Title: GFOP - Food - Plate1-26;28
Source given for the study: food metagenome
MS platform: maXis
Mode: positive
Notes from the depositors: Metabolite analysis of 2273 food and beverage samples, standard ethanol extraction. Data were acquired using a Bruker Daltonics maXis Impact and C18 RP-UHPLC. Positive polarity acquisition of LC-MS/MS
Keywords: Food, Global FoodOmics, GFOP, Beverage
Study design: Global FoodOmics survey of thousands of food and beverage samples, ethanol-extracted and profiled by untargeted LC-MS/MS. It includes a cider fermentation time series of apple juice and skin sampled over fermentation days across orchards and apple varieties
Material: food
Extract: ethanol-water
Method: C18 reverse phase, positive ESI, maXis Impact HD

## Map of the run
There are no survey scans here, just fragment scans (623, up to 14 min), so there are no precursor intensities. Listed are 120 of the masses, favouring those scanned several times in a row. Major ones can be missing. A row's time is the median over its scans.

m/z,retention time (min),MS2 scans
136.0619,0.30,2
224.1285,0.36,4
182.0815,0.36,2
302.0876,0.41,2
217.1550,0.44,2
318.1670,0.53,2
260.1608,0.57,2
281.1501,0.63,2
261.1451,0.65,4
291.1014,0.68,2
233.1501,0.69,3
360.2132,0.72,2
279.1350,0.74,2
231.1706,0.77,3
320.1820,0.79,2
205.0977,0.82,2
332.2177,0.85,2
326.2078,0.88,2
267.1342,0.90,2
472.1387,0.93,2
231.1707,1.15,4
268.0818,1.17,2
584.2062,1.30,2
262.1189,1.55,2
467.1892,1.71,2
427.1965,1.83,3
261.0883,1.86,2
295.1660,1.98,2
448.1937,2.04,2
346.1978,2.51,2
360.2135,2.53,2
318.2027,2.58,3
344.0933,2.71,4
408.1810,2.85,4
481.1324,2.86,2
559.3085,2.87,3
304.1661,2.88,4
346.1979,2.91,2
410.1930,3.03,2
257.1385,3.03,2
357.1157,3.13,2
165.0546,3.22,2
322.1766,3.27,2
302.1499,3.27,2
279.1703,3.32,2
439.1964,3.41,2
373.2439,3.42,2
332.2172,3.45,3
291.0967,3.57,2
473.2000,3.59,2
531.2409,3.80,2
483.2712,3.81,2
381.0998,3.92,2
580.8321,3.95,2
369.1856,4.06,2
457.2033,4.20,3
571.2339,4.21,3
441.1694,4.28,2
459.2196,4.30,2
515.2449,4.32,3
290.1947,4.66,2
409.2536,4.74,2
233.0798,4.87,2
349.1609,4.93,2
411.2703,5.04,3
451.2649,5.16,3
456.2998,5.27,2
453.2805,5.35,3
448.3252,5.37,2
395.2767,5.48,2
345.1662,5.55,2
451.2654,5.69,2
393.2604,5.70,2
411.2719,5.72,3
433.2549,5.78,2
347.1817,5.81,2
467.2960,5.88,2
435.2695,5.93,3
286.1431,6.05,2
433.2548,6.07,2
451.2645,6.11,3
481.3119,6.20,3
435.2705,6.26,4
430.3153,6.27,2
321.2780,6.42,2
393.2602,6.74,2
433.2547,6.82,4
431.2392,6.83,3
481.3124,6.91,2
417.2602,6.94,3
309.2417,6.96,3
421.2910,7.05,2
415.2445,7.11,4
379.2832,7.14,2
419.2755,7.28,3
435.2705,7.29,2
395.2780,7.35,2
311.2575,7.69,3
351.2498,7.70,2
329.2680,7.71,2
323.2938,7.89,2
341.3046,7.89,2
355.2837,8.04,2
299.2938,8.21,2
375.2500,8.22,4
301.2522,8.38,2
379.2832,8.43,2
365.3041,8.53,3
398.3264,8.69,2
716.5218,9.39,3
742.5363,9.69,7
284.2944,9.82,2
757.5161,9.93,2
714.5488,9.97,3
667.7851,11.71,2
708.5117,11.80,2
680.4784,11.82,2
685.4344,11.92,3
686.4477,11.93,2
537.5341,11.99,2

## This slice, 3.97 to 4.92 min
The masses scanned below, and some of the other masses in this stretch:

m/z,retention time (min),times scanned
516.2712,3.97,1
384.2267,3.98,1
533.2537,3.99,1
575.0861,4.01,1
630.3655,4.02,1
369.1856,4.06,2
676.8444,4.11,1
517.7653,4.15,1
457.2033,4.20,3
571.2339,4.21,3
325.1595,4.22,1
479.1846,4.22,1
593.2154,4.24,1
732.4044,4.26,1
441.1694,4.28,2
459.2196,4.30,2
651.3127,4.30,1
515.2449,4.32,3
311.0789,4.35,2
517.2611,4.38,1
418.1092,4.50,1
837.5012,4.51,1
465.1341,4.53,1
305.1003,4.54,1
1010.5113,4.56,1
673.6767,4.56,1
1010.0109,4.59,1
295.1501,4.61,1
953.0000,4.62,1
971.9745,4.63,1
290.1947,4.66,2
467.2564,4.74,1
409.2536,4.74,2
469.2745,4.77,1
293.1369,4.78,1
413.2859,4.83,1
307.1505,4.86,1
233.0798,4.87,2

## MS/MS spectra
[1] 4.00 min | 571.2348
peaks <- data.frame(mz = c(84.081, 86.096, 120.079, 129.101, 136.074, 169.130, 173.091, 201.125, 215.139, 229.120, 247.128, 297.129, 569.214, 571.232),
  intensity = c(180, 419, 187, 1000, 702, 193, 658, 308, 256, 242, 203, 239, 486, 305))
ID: Neutral losses: C12H20O10 to 247.128. Small ions: 86.096 C5H12N+, 84.081 C5H10N+. Often a marker: 84.081 (lysine or pipecolate immonium); isomers are possible.

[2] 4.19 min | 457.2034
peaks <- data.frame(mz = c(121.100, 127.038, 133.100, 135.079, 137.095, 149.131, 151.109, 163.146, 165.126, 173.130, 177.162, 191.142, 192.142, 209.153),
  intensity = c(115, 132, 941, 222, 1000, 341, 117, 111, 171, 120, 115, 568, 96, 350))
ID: Ion C22H33O10+, likely [M+H]+ of C22H32O10; structure open. Likely class: Fatty Acyls.
Possible structures for C22H32O10 [M+H]+ (probability): CC1=CC(=O)CC(C)(C)C1C=CC(C)OC1OC(COC(=O)CC(=O)O)C(O)C(O)C1O (in silico), p=0.19 | something else, p=0.81

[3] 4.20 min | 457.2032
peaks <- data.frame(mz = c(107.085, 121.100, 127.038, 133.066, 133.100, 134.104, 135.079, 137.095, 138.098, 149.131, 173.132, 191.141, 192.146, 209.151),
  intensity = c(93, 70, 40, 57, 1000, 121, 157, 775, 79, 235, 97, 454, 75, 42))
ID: Neutral losses: C12H20O10 to 133.100. The ion is C22H33O10+. This scan alone may not settle the call.

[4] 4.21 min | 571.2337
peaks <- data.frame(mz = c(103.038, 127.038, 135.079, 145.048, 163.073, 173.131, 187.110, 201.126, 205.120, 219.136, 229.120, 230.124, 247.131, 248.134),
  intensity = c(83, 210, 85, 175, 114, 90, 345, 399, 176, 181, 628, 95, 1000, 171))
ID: Peaks explained: 247.131 C15H19O3+, 229.120 C15H17O2+, 201.126 C14H17O+. The ion is C27H39O13+.

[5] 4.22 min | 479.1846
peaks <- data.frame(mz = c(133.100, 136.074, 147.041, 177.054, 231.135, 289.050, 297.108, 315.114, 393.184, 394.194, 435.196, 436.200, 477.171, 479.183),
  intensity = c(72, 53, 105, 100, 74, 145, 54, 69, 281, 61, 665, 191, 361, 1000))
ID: Appears at about the same time as scan 2, and together they fit one molecule, C22H32O10, as [M+H]+ there and [M+Na]+ here. Without that clue: Neutral losses: CO2 to 435.196, C3H2O3 to 393.184.

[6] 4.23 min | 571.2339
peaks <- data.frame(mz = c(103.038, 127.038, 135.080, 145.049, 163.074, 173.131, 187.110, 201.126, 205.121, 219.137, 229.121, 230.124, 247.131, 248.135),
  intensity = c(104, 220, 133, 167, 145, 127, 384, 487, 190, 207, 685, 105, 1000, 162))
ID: Assigned product ions: 247.131 C15H19O3+, 229.121 C15H17O2+, 201.126 C14H17O+, 187.110 C13H15O+. Ion C27H39O13+, likely [M+H]+ of C27H38O13; structure open.
Possible structures for C27H38O13 [M+H]+ (probability): CC(C=CC1(O)C(C)=CC(=O)CC1(C)C)=CC(=O)OC(C)(CC(=O)O)CC(=O)OC1OC(CO)C(O)C(O)C1O (in silico), p=0.11 | CC(C=CC1C(C)=CC(=O)CC1(C)C(=O)O)=CCOC1OC(COC(=O)CC(C)(O)CC(=O)O)C(O)C(O)C1O (in silico), p=0.04 | something else, p=0.85

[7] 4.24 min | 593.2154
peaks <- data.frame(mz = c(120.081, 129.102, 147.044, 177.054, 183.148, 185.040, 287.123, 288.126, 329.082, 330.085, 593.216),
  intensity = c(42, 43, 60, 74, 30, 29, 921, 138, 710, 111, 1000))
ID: Appears at about the same time as scan 6, and the two masses fit one molecule, C27H38O13, as [M+H]+ there and [M+Na]+ here. The ion is then C27H38NaO13+.

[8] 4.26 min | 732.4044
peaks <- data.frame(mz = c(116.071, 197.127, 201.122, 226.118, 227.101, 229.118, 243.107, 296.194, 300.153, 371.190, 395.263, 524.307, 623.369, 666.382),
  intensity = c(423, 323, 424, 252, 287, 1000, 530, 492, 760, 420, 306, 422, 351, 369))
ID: Small ions: 116.071 C5H10NO2+.

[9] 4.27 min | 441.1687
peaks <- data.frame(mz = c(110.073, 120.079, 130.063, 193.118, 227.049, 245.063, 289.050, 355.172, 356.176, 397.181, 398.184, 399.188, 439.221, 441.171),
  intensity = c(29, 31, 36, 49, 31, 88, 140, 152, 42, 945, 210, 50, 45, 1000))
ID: Neutral losses: CO2 to 397.181, C3H2O3 to 355.172. Assigned product ions: 397.181 C18H30NaO8+, 289.050 C9H14NaO9+, 245.063 C8H14NaO7+, 193.118 C10H18NaO2+. Ion C19H30NaO10+, likely [M+Na]+ of C19H30O10; structure open.

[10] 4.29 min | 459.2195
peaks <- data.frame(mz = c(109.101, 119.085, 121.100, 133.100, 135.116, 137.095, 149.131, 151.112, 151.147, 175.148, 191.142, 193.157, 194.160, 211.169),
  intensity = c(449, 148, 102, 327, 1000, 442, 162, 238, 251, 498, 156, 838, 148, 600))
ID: Neutral losses: C12H20O10 to 135.116. Fragment formulas: 211.169 C13H23O2+, 193.157 C13H21O+, 175.148 C13H19+, 137.095 C9H13O+, 135.116 C10H15+, 109.101 C8H13+. Tentatively CC1=CC(=O)CC(C)(C)C1CCC(C)OC1OC(COC(=O)CC(=O)O)C(O)C(O)C1O or a related isomer (C22H34O10, [M+H]+).

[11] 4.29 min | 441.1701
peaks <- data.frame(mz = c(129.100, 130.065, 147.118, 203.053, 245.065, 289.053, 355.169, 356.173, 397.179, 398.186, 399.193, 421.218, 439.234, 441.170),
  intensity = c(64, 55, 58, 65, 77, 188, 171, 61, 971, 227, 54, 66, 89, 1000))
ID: Neutral losses: CO2 to 397.179, C3H2O3 to 355.169. The ion is C19H30NaO10+. This scan alone may not settle the call.

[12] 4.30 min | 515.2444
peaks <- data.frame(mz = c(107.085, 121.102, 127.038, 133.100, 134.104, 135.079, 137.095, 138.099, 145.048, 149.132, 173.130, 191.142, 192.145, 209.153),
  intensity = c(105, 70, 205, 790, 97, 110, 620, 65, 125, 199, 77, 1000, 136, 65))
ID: Fragment formulas: 191.142 C13H19O+, 137.095 C9H13O+, 133.100 C10H13+. The ion is C25H39O11+.

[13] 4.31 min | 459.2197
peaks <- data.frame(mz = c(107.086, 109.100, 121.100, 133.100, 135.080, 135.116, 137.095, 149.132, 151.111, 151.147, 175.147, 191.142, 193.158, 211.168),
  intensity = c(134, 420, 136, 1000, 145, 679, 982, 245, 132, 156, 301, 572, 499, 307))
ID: Fragments: 137.095 C9H13O+, 133.100 C10H13+. The ion is C22H35O10+.

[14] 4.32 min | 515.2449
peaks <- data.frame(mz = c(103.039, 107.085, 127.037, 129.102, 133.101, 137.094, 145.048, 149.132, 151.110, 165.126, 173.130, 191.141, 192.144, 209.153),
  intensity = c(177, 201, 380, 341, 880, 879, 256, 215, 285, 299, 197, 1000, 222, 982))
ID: Neutral losses: C12H20O10 to 191.141.

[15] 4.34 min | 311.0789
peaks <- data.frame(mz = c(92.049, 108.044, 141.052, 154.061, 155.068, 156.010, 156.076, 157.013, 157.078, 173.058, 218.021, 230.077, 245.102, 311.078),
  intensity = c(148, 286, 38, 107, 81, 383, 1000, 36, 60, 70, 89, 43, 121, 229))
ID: Fragments: 245.102 C12H13N4O2+, 156.076 C6H10N3O2+, 156.010 C6H6NO2S+, 154.061 C6H8N3O2+, 108.044 C6H6NO+, 92.049 C6H6N+. [M+H]+ of C12H14N4O4S, probably Sulfadimethoxine, COc1cc(NS(=O)(=O)c2ccc(N)cc2)nc(OC)n1.
Possible structures for C12H14N4O4S [M+H]+ (probability): Sulfadimethoxine, COc1cc(NS(=O)(=O)c2ccc(N)cc2)nc(OC)n1, p=0.79 | sulphamoprine, COc1cc(OC)nc(NS(=O)(=O)c2ccc(N)cc2)n1, p=0.09 | Sulfadoxine, COc1ncnc(NS(=O)(=O)c2ccc(N)cc2)c1OC, p=0.05 | something else, p=0.07

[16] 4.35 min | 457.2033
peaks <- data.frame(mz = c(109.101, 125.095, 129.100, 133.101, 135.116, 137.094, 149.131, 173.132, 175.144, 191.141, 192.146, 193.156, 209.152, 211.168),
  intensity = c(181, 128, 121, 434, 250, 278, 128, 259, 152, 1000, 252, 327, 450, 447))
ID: Neutral losses: C12H20O10 to 133.101. Assigned product ions: 211.168 C13H23O2+, 209.152 C13H21O2+, 191.141 C13H19O+, 133.101 C10H13+. Tentative composition C22H33O10+.
Possible structures for C22H32O10 [M+H]+ (probability): CC1=CC(=O)CC(C)(C)C1C=CC(C)OC1OC(COC(=O)CC(=O)O)C(O)C(O)C1O (in silico), p=0.18 | something else, p=0.82

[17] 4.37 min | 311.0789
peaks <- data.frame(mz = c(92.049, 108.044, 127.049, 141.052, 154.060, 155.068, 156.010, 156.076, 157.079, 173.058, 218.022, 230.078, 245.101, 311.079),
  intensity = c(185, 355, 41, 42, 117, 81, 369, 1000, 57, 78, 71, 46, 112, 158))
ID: Fragments: 156.076 C6H10N3O2+, 156.010 C6H6NO2S+. [M+H]+ of C12H14N4O4S, probably Sulfadimethoxine, COc1cc(NS(=O)(=O)c2ccc(N)cc2)nc(OC)n1.
Possible structures for C12H14N4O4S [M+H]+ (probability): Sulfadimethoxine, COc1cc(NS(=O)(=O)c2ccc(N)cc2)nc(OC)n1, p=0.79 | sulphamoprine, COc1cc(OC)nc(NS(=O)(=O)c2ccc(N)cc2)n1, p=0.09 | Sulfadoxine, COc1ncnc(NS(=O)(=O)c2ccc(N)cc2)c1OC, p=0.05 | something else, p=0.07

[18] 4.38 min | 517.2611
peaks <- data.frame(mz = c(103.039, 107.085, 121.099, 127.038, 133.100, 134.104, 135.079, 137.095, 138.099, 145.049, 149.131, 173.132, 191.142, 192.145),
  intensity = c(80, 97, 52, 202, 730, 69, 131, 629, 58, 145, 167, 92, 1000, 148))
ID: Fragments: 191.142 C13H19O+, 137.095 C9H13O+, 133.100 C10H13+, 127.038 C6H7O3+. Tentatively Gusanlungionoside A, CC1=CC(=O)CC(C)(C)C1C=CC(C)OC1OC(CO)C(O)C(O)C1OC1OC(C)C(O)C(O)C1O or a related isomer (C25H40O11, [M+H]+).

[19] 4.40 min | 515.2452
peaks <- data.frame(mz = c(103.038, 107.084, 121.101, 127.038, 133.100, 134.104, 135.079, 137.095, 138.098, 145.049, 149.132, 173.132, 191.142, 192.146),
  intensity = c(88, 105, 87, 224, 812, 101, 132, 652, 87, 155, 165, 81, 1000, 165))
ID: Assigned product ions: 191.142 C13H19O+, 133.100 C10H13+. Level 3: related to the [M+H]+ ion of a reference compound, CC1=C(C=CC(C)OC2OC(CO)C(O)C(O)C2OC2OCC(O)(CO)C2O)C(C)(C)CC(=O)C1, with +C (+12.0000 Da). That gives C25H38O11 ([M+H]+). The formula is firmer than the structure.

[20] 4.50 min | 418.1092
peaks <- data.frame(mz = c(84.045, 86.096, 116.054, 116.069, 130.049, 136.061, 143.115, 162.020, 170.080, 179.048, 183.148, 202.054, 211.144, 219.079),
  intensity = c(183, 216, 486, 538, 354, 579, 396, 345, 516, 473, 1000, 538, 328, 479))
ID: Small ions: 116.069 C5H10NO2+, 86.096 C5H12N+. Often a marker: 86.096 (leucine or isoleucine immonium); isomers are possible.

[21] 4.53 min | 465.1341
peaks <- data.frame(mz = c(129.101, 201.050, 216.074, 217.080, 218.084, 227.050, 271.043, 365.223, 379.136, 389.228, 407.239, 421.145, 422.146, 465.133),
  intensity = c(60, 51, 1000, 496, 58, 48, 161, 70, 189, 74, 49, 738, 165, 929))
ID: Assigned ions: 421.145 C19H26NaO9+, 201.050 C10H10NaO3+. Ion C20H26NaO11+, likely [M+Na]+ of C20H26O11; structure open.
Possible structures for C20H26O11 [M+Na]+ (probability): CC=Cc1cc(OC)c(OC2OC(COC(=O)CC(=O)O)C(O)C(O)C2O)c(OC)c1 (in silico), p=0.18 | something else, p=0.82

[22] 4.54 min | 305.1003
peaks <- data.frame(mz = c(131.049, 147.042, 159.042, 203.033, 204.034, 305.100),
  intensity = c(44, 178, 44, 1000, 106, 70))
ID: Fragments: 203.033 C11H7O4+, 131.049 C9H7O+. Neutral formula C16H16O6 ([M+H]+); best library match Oxypeucedanin, SMILES c1c2occc2c(OCC(O)C(C)(C)O)c2ccc(=O)oc12.

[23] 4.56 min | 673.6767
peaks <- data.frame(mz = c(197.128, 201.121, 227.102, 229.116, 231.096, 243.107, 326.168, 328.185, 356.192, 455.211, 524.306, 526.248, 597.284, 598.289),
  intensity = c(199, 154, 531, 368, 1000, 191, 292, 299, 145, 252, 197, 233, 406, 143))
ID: Not annotated.

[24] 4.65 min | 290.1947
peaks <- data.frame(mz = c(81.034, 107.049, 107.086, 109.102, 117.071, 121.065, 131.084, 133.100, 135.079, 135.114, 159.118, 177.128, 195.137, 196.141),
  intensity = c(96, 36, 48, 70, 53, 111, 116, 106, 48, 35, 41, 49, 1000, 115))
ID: Formula candidates: C14H28NO5+, score 0.61. Assuming C14H28NO5+: assigned ions: 195.137 C12H19O2+, 131.084 C10H11+, 121.065 C8H9O+.

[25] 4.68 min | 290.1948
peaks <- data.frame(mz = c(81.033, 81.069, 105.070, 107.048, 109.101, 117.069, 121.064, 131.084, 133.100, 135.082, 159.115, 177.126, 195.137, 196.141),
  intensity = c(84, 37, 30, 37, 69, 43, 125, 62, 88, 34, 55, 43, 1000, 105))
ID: Formula candidates: C14H28NO5+, score 0.58. Assuming C14H28NO5+: fragments: 195.137 C12H19O2+, 133.100 C10H13+, 121.064 C8H9O+.

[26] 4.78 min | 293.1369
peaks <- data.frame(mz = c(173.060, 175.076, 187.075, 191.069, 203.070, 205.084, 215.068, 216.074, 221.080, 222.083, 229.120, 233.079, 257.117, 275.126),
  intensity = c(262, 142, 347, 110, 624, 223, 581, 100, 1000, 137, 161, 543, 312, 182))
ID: Assigned ions: 233.079 C13H13O4+, 221.080 C12H13O4+, 215.068 C13H11O3+, 203.070 C12H11O3+. The ion is C16H21O5+. Likely class: Benzopyrans.
Possible structures for C16H20O5 [M+H]+ (probability): Coriandrone B, COc1cc2c(c3c1CC(O)C(C)(C)O3)C(=O)OC(C)C2, p=0.15 | C=C(C)C(O)Cc1c(OC)cc2c(c1O)C(=O)OC(C)C2, p=0.07 | COc1cc2c(c(O)c1CC1OC1(C)C)C(=O)OC(C)C2 (in silico), p=0.05 | Coriandrone A, COc1cc2c(c3c1CC(C(C)(C)O)O3)C(=O)OC(C)C2, p=0.05 | something else, p=0.68

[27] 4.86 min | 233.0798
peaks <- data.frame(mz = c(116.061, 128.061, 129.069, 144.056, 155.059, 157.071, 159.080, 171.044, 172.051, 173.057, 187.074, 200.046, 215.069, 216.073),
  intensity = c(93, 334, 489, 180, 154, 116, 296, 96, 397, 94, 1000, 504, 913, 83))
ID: Assigned product ions: 215.069 C13H11O3+, 187.074 C12H11O2+, 129.069 C10H9+. The ion is C13H13O4+.

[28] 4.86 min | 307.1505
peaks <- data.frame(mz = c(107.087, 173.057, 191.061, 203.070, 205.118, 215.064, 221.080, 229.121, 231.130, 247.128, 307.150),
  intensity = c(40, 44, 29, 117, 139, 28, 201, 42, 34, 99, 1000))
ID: Neutral losses: C2H4O2 to 247.128. Assigned ions: 247.128 C13H20NaO3+, 205.118 C11H18NaO2+. Tentative composition C15H24NaO5+.

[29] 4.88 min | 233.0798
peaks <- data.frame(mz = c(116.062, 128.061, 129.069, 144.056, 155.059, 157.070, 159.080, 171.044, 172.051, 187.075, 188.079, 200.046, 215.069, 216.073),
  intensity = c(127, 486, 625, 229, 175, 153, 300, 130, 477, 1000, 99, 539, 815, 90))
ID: Fragments: 215.069 C13H11O3+, 187.075 C12H11O2+, 171.044 C11H7O2+, 159.080 C11H11O+, 129.069 C10H9+. The ion is C13H13O4+.

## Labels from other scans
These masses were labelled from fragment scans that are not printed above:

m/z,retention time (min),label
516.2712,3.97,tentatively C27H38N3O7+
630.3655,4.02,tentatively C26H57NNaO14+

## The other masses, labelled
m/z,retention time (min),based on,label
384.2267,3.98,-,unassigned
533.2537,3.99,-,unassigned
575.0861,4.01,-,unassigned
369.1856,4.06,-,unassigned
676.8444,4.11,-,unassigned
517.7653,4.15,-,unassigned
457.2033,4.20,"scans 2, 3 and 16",probably C22H32O10 [M+H]+
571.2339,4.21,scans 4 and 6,probably C27H38O13 [M+H]+
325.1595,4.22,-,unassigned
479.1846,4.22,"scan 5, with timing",probably [M+Na]+ of the molecule that gives 457.2033 (C22H32O10)
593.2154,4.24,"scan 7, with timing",probably [M+Na]+ of the molecule that gives 571.2339 (C27H38O13)
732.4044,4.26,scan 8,unassigned
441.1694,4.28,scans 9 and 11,probably C19H30O10 [M+Na]+
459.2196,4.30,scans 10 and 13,"tentatively CC1=CC(=O)CC(C)(C)C1CCC(C)OC1OC(COC(=O)CC(=O)O)C(O)C(O)C1O or an isomer, C22H34O10 [M+H]+"
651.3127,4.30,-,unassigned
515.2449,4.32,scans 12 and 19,probably C25H38O11 [M+H]+
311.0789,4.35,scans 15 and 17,"likely Sulfadimethoxine, C12H14N4O4S [M+H]+, often an added standard"
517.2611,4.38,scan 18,"tentatively Gusanlungionoside A or an isomer, C25H40O11 [M+H]+"
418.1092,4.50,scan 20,unassigned
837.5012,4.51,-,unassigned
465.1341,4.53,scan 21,probably C20H26O11 [M+Na]+
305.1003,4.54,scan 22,"putatively Oxypeucedanin, C16H16O6 [M+H]+"
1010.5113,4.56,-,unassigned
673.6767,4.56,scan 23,unassigned
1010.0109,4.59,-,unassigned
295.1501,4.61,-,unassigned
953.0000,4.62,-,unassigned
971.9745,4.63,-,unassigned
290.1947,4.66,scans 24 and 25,unassigned
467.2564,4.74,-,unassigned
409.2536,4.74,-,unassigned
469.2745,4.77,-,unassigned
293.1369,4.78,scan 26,C16H21O5+
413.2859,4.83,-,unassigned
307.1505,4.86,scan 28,tentatively C15H24NaO5+
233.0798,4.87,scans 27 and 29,C13H13O4+

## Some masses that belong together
- At 4.20 min, 2 masses probably come from one molecule, C22H32O10: 457.2033 [M+H]+ and 479.1846 [M+Na]+.
- At 4.21 min, 2 masses probably come from one molecule, C27H38O13: 571.2339 [M+H]+ and 593.2154 [M+Na]+.